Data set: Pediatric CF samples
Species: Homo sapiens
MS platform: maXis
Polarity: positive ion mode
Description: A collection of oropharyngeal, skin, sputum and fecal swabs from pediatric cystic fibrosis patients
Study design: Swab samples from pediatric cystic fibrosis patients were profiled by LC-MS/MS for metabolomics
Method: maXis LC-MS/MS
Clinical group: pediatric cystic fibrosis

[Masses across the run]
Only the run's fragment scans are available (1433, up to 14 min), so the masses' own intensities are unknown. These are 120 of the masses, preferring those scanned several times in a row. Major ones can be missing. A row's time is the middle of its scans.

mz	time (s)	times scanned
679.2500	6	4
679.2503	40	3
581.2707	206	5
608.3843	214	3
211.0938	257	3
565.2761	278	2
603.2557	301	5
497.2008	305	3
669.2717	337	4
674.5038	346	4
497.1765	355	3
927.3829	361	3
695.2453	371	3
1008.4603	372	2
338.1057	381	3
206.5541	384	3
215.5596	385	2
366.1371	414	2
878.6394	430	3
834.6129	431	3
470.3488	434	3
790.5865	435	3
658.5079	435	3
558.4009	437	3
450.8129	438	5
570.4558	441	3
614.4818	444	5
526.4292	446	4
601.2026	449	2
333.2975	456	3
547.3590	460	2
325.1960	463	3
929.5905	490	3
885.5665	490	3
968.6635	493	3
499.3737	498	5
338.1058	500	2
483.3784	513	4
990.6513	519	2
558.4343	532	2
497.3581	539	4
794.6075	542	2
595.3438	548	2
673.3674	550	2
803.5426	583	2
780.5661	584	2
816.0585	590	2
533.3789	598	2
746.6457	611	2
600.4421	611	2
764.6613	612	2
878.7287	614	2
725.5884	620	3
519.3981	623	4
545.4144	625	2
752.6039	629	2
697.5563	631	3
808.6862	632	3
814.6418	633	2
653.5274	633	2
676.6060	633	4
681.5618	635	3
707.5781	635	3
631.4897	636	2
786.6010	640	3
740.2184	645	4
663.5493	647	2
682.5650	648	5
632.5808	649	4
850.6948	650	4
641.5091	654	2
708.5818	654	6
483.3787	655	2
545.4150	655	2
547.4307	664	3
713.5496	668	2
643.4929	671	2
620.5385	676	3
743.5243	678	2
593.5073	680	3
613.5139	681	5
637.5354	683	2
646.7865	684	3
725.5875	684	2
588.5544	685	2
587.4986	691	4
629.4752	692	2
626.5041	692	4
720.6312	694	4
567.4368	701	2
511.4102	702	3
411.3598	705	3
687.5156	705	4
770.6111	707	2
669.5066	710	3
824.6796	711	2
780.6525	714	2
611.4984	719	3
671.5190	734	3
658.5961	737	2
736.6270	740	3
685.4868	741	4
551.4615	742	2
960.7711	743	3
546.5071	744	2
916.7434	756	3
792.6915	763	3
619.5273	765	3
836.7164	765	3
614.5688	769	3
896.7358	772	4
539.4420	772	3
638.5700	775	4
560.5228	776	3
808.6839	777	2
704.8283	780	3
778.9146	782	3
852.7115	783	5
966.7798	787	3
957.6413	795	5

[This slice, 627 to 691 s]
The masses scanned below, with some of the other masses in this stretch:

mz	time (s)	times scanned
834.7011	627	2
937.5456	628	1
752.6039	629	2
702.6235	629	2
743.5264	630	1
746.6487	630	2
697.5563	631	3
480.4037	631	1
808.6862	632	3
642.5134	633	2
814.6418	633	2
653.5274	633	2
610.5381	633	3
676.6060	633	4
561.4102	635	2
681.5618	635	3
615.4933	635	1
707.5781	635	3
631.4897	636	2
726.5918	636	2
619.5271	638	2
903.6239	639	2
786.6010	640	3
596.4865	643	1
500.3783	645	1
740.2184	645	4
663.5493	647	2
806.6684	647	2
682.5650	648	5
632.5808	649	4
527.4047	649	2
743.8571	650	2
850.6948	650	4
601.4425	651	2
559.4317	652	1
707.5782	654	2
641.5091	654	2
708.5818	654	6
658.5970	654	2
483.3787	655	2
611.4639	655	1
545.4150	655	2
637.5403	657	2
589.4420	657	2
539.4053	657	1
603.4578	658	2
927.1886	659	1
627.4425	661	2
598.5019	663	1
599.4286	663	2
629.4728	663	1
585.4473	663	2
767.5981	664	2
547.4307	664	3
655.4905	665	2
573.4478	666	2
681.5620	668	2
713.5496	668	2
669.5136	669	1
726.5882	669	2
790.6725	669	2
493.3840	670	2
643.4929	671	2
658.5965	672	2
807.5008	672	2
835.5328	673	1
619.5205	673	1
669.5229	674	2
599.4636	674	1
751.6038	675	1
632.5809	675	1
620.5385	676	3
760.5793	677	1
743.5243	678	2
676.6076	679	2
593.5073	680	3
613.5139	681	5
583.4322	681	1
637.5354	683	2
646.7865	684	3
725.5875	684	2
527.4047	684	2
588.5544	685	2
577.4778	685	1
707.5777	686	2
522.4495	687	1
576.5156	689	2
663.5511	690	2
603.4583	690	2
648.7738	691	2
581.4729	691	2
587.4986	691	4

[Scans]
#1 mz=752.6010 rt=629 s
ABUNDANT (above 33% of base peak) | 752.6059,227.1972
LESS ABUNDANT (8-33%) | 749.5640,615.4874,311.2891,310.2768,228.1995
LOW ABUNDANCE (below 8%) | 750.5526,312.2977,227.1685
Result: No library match. Formula: undetermined.

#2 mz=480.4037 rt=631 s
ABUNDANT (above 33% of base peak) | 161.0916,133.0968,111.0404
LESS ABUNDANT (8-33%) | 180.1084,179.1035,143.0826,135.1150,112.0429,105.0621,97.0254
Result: Composition C29H54NO4+; not identified further. This scan alone may not settle the call. Much of the strong signal is not assigned to this ion.

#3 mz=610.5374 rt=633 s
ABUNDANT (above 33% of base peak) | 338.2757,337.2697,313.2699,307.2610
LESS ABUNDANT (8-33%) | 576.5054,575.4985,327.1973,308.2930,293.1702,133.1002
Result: Composition C37H72NO5+; not identified further. Much of the strong signal is not assigned to this ion.

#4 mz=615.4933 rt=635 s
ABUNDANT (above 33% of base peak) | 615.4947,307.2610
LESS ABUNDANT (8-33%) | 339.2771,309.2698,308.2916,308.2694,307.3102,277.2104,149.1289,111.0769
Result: Composition C37H68NaO5+; not identified further. This ion alone may not settle the call.

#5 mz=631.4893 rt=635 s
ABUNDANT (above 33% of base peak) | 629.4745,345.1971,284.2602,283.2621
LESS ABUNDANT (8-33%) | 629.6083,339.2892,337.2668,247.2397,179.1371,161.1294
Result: Best ion formula, uncertain: C39H67O6+. This scan alone may not settle the call.

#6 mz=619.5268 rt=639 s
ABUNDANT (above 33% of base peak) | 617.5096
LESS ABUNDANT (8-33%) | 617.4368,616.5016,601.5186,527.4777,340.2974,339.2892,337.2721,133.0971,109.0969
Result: Composition C39H71O5+; not identified further.

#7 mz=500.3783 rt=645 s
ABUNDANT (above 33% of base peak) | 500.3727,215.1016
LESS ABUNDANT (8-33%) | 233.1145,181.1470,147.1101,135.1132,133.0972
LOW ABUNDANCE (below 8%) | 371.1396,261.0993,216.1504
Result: Best ion formula, uncertain: C30H52NaO4+. The selected precursor is its M+1 isotope peak.

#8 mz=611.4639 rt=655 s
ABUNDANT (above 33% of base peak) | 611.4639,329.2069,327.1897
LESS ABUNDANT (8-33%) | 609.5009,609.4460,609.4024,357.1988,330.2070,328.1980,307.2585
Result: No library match. Formula: undetermined.

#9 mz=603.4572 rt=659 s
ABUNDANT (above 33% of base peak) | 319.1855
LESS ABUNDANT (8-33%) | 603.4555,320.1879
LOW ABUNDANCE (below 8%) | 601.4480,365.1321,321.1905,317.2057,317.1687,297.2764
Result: Best ion formula, uncertain: C35H64NaO6+.
Structure candidates for C35H64O6 [M+Na]+, most likely first: 0.04 Longifolicin, CCCCCCCCCCCCCCC(O)C1CCC(C(O)CCC(O)CCCCCCCC2=CC(C)OC2=O)O1 | 0.04 Murisolin, CCCCCCCCCCCCC(O)C1CCC(C(O)CCCCCCCCCCC(O)CC2=CC(C)OC2=O)O1 | 0.03 Corossoline, CCCCCCCCCCCCC(O)C1CCC(C(O)CCCCC(O)CCCCCCCC2=CC(C)OC2=O)O1 | 0.89 none of these
Annotated peaks: 319.1855: C17H28NaO4+ | 603.4555: C35H64NaO6+ precursor

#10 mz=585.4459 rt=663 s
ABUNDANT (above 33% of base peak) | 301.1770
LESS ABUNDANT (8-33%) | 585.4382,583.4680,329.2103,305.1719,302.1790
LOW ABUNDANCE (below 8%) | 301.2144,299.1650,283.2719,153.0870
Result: Best ion formula, uncertain: C37H61O5+. This scan alone may not settle the call.

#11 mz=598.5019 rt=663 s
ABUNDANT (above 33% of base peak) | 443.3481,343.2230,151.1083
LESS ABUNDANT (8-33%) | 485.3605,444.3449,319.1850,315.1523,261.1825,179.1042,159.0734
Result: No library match. Formula: undetermined.

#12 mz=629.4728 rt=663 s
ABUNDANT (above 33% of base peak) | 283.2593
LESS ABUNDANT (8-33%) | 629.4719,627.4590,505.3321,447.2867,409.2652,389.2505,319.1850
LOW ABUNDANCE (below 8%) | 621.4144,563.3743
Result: Best ion formula, uncertain: C37H66NaO6+. This scan alone may not settle the call.

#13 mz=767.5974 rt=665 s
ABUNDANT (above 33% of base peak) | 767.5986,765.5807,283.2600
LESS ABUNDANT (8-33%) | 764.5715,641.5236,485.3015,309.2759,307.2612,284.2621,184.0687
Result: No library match. Formula: undetermined.

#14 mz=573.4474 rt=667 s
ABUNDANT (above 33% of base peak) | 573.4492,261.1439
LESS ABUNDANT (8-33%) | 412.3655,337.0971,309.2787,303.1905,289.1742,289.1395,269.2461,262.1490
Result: Best ion formula, uncertain: C36H61O5+. This scan alone may not settle the call. Much of the strong signal is not assigned to this ion.

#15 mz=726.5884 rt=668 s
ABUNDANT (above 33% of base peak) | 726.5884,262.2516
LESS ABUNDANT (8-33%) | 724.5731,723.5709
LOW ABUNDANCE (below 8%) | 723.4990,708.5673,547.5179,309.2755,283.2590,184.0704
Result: Composition C42H80NO8+; not identified further. This scan alone may not settle the call.

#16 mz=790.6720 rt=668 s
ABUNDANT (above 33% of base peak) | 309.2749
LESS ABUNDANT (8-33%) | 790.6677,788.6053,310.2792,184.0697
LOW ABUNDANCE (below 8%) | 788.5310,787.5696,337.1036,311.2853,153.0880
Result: Best ion formula, uncertain: C45H92NO9+. This scan alone may not settle the call. Much of the strong signal is not assigned to this ion.

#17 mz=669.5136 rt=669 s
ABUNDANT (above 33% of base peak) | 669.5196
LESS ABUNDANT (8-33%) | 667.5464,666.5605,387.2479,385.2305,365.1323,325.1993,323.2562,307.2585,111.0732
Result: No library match. Formula: undetermined.

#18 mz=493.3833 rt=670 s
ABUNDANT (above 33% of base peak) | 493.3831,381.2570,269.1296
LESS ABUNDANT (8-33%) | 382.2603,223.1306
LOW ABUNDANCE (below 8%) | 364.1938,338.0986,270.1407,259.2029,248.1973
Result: Best ion formula, uncertain: C28H54NaO5+. This scan alone may not settle the call.

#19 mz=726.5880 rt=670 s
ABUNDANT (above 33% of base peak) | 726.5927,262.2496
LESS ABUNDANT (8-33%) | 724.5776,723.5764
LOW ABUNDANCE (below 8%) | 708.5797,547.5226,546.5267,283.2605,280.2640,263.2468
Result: Best ion formula, uncertain: C42H80NO8+.

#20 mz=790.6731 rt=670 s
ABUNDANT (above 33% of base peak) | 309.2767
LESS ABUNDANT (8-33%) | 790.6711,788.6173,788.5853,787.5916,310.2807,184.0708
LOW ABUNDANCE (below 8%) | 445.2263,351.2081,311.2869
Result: Ion C45H92NO9+, likely [M+NH4]+ of C45H88O9; structure open. This scan alone may not settle the call.
Structure candidates for C45H88O9 [M+NH4]+, most likely first: 0.15 CCCCCCCCC=CCCCCCCCC(=O)OCCOCCOCCOCCOCCOCCOCCOCCCCCCCCCCCCC (in silico) | 0.85 none of these
Annotated peaks: 309.2767: C20H37O2+ | 790.6711: C45H92NO9+ precursor

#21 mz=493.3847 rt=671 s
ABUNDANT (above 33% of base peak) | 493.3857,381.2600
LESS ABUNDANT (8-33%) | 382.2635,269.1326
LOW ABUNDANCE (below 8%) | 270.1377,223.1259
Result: Ion C28H54NaO5+, likely [M+Na]+ of C28H54O5; structure open.
Structure candidates for C28H54O5 [M+Na]+, most likely first: 0.21 2-ethylhexyl 6-[6-(2-ethylhexoxy)-6-oxohexoxy]hexanoate, CCCCC(CC)COC(=O)CCCCCOCCCCCC(=O)OCC(CC)CCCC | 0.03 CCCCC(CC)COC(=O)CC(OCC(CC)CCCC)C(=O)OCC(CC)CCCC (in silico) | 0.76 none of these
Annotated peaks: 381.2600: C20H38NaO5+ | 493.3857: C28H54NaO5+ precursor

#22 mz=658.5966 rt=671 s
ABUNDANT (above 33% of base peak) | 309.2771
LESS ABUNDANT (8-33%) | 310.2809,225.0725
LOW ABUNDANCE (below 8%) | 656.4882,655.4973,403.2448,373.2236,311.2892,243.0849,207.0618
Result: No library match. Formula candidates: C39H80NO6+ 0.12.

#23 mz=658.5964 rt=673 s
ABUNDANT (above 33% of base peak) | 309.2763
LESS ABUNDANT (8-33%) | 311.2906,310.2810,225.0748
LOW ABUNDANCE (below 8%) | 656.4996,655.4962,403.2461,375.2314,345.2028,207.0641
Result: Best ion formula, uncertain: C39H80NO6+.
Structure candidates for C39H76O6 [M+NH4]+, most likely first: 0.15 CCCCCCCCC=CCCCCCCCC(=O)OCCOCCOCCOCCOCCCCCCCCCCCCC (in silico) | 0.85 none of these
Annotated peaks: 309.2763: C20H37O2+

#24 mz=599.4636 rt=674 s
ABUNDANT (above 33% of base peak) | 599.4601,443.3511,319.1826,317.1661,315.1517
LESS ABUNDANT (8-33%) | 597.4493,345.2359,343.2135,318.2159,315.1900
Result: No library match. Formula: undetermined.

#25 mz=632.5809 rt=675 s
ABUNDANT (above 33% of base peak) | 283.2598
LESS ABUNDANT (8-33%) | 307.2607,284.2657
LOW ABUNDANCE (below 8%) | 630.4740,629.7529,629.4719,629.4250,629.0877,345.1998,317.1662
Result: Composition C37H78NO6+; not identified further. This scan alone may not settle the call. Much of the strong signal is not assigned to this ion.

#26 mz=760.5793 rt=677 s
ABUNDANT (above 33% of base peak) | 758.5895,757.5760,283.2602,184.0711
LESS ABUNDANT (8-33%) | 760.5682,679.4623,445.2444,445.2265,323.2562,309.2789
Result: Composition C42H83NO8P+; not identified further. This scan alone may not settle the call. Much of the strong signal is not assigned to this ion.

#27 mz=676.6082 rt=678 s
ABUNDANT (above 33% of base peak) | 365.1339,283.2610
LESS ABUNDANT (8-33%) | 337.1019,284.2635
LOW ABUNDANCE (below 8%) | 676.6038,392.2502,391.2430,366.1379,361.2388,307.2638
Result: Likely CCCCCCCCCCCCCCCC(=O)OCCOCCOCCOCCOCCOCCCCCCCCCCCCC or a close isomer (C39H78O7, [M+NH4]+).
Annotated peaks: 283.2610: C18H35O2+ | 307.2638: C20H35O2+ | 676.6038: C39H82NO7+ precursor

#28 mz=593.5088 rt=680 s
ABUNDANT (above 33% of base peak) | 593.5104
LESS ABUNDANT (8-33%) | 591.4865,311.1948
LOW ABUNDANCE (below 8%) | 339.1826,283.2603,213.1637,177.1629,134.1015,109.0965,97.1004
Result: Best ion formula, uncertain: C35H70NaO5+. This ion alone may not settle the call.

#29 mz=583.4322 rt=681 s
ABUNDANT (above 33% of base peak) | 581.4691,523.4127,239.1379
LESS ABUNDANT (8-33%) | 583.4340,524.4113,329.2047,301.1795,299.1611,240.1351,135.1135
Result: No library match. Formula: undetermined. Losses from the precursor: C2H4O2 to 523.4127.

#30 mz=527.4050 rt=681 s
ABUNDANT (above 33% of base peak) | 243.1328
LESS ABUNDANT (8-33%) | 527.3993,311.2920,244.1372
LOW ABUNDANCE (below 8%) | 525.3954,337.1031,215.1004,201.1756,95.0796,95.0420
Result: Best ion formula, uncertain: C29H55N2O6+. This scan alone may not settle the call.
Annotated peaks: 243.1328: C11H19N2O4+ | 311.2920: C20H39O2+

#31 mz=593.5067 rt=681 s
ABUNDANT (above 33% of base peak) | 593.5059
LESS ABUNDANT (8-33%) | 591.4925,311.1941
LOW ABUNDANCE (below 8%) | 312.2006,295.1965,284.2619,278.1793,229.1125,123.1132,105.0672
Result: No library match. Formula: undetermined.

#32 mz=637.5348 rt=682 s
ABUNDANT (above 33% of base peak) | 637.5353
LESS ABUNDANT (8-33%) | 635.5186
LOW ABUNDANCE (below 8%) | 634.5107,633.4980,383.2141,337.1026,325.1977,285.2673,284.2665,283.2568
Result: Best ion formula, uncertain: C39H73O6+. This scan alone may not settle the call.

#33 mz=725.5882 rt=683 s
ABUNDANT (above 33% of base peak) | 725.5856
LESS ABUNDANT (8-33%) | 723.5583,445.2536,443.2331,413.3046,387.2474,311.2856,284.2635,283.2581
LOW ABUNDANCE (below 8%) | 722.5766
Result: Best ion formula, uncertain: C41H82NaO8+. This ion alone may not settle the call.

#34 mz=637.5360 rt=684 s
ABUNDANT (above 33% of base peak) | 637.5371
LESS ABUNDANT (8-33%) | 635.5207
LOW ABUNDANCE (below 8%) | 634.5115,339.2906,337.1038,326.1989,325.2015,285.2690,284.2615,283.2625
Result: Best ion formula, uncertain: C39H73O6+. This scan alone may not settle the call.

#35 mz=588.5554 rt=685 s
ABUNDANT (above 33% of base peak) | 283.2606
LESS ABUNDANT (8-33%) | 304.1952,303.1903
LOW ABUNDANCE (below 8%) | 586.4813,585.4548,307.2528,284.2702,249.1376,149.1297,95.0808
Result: Best ion formula, uncertain: C35H74NO5+. This scan alone may not settle the call.

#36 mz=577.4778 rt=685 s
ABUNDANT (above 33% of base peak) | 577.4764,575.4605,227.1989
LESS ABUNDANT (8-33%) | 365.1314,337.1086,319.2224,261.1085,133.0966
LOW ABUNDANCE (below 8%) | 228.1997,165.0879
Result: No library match. Formula candidates: C31H65N2O7+ 0.12. By mass alone: 133.0966 C5H13N2O2+.

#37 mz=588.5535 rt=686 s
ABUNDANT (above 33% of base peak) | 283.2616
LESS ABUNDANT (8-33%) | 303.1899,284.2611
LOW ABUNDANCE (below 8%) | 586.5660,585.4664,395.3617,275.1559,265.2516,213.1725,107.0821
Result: Ion C35H74NO5+, likely [M+NH4]+ of C35H70O5; structure open. This scan alone may not settle the call.
Structure candidates for C35H70O5 [M+NH4]+, most likely first: 0.42 2-[2-(2-tridecoxyethoxy)ethoxy]ethyl hexadecanoate, CCCCCCCCCCCCCCCC(=O)OCCOCCOCCOCCCCCCCCCCCCC | 0.58 none of these
Annotated peaks: 265.2516: C18H33O+ | 283.2616: C18H35O2+

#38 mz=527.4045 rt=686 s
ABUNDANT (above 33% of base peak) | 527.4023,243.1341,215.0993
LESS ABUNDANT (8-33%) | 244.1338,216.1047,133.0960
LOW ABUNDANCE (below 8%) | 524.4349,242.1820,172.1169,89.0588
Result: Best ion formula, uncertain: C29H55N2O6+. This scan alone may not settle the call.

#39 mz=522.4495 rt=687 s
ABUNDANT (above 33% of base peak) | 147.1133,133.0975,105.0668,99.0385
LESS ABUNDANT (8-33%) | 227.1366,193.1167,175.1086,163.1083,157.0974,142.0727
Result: Best ion formula, uncertain: C32H60NO4+. This scan alone may not settle the call. Much of the strong signal is not assigned to this ion.

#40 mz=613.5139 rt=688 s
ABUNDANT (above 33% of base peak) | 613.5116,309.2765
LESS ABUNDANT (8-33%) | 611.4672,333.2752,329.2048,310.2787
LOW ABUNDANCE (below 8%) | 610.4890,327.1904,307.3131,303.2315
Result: Ion C38H70NaO4+, likely [M+Na]+ of C38H70O4; structure open.
Structure candidates for C38H70O4 [M+Na]+, most likely first: 0.48 Polyoxyethylene dioleate, CCCCCCCCC=CCCCCCCCC(=O)OCCOC(=O)CCCCCCCC=CCCCCCCCC | 0.09 Coixenolide, CCCCCCC=CCCCCCCCCCC(=O)OC(C)C(C)OC(=O)CCCCCCCC=CCCCCCC | 0.43 none of these
Annotated peaks: 303.2315: C20H31O2+ | 333.2752: C20H38NaO2+ | 613.5116: C38H70NaO4+ precursor

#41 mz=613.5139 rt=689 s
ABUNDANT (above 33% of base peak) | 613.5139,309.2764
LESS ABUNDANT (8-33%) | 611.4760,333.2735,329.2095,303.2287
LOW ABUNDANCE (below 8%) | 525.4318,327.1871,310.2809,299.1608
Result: Ion C38H70NaO4+, likely [M+Na]+ of C38H70O4; structure open. Likely class: Fatty Acyls.
Structure candidates for C38H70O4 [M+Na]+, most likely first: 0.49 Polyoxyethylene dioleate, CCCCCCCCC=CCCCCCCCC(=O)OCCOC(=O)CCCCCCCC=CCCCCCCCC | 0.10 Coixenolide, CCCCCCC=CCCCCCCCCCC(=O)OC(C)C(C)OC(=O)CCCCCCCC=CCCCCCC | 0.41 none of these
Annotated peaks: 303.2287: C18H32NaO2+ | 613.5139: C38H70NaO4+ precursor

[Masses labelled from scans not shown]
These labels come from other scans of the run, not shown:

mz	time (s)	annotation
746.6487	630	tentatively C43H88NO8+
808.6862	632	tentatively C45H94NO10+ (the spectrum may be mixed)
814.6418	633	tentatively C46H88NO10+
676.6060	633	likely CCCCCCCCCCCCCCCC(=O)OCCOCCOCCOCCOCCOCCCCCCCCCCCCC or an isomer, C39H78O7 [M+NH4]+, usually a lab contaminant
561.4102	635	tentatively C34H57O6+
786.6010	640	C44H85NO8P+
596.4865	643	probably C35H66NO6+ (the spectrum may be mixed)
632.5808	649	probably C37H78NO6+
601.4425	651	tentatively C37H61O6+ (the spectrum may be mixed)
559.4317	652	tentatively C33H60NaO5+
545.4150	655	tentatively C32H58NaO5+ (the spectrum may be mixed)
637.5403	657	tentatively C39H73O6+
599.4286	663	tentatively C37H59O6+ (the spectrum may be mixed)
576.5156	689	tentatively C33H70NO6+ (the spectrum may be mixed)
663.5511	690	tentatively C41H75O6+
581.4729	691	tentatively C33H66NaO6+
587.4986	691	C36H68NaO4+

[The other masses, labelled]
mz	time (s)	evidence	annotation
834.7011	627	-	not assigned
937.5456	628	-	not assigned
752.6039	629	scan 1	not assigned
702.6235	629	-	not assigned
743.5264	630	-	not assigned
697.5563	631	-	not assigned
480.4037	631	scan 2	probably C29H54NO4+ (the spectrum may be mixed)
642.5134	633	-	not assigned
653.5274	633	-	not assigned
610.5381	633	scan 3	probably C37H72NO5+ (the spectrum may be mixed)
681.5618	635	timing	probably [M+Na]+ of the molecule that gives 676.6060 (C39H78O7), usually a lab contaminant
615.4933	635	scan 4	probably C37H68NaO5+
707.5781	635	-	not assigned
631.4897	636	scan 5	tentatively C39H67O6+
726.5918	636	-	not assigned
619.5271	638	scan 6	probably C39H71O5+
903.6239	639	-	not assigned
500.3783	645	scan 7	perhaps an isotope peak of C30H52NaO4+
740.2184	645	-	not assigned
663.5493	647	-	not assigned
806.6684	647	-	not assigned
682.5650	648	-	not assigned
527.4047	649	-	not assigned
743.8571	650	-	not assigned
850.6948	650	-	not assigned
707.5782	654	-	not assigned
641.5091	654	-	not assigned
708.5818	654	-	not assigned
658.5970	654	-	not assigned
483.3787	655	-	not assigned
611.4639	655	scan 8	not assigned
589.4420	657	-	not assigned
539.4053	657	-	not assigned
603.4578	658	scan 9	tentatively C35H64NaO6+
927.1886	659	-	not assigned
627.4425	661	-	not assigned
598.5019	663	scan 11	not assigned
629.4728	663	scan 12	tentatively C37H66NaO6+
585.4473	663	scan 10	tentatively C37H61O5+
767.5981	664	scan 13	not assigned
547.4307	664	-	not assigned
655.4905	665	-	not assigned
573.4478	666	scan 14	tentatively C36H61O5+ (the spectrum may be mixed)
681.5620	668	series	likely an ethoxylated polymer, one of a series 44.026 Da apart in neutral mass
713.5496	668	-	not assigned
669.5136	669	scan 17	not assigned
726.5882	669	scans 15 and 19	probably C42H80NO8+
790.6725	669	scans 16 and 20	probably C45H88O9 [M+NH4]+
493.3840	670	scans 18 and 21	probably C28H54O5 [M+Na]+
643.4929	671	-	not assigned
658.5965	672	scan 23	tentatively C39H80NO6+
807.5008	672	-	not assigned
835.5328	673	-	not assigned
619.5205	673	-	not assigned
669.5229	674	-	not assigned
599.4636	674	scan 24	not assigned
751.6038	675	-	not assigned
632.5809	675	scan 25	probably C37H78NO6+ (the spectrum may be mixed)
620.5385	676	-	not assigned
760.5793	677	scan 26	probably C42H83NO8P+ (the spectrum may be mixed)
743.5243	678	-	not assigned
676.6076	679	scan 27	likely CCCCCCCCCCCCCCCC(=O)OCCOCCOCCOCCOCCOCCCCCCCCCCCCC or an isomer, C39H78O7 [M+NH4]+, usually a lab contaminant
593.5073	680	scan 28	tentatively C35H70NaO5+, in a PEG-type series, so probably a contaminant
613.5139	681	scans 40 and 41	probably C38H70O4 [M+Na]+
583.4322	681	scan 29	not assigned
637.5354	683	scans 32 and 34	tentatively C39H73O6+, in a PEG-type series, so probably a contaminant
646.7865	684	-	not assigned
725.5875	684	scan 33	tentatively C41H82NaO8+, in a PEG-type series, so probably a contaminant
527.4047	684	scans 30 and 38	tentatively C29H55N2O6+
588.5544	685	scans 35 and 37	probably C35H70O5 [M+NH4]+
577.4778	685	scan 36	not assigned
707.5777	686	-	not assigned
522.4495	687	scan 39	tentatively C32H60NO4+ (the spectrum may be mixed)
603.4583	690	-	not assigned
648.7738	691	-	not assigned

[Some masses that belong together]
- At 633 s, 2 masses probably come from one molecule, likely CCCCCCCCCCCCCCCC(=O)OCCOCCOCCOCCOCCOCCCCCCCCCCCCC or an isomer (C39H78O7), usually a lab contaminant: 676.6060 [M+NH4]+ and 681.5618 [M+Na]+.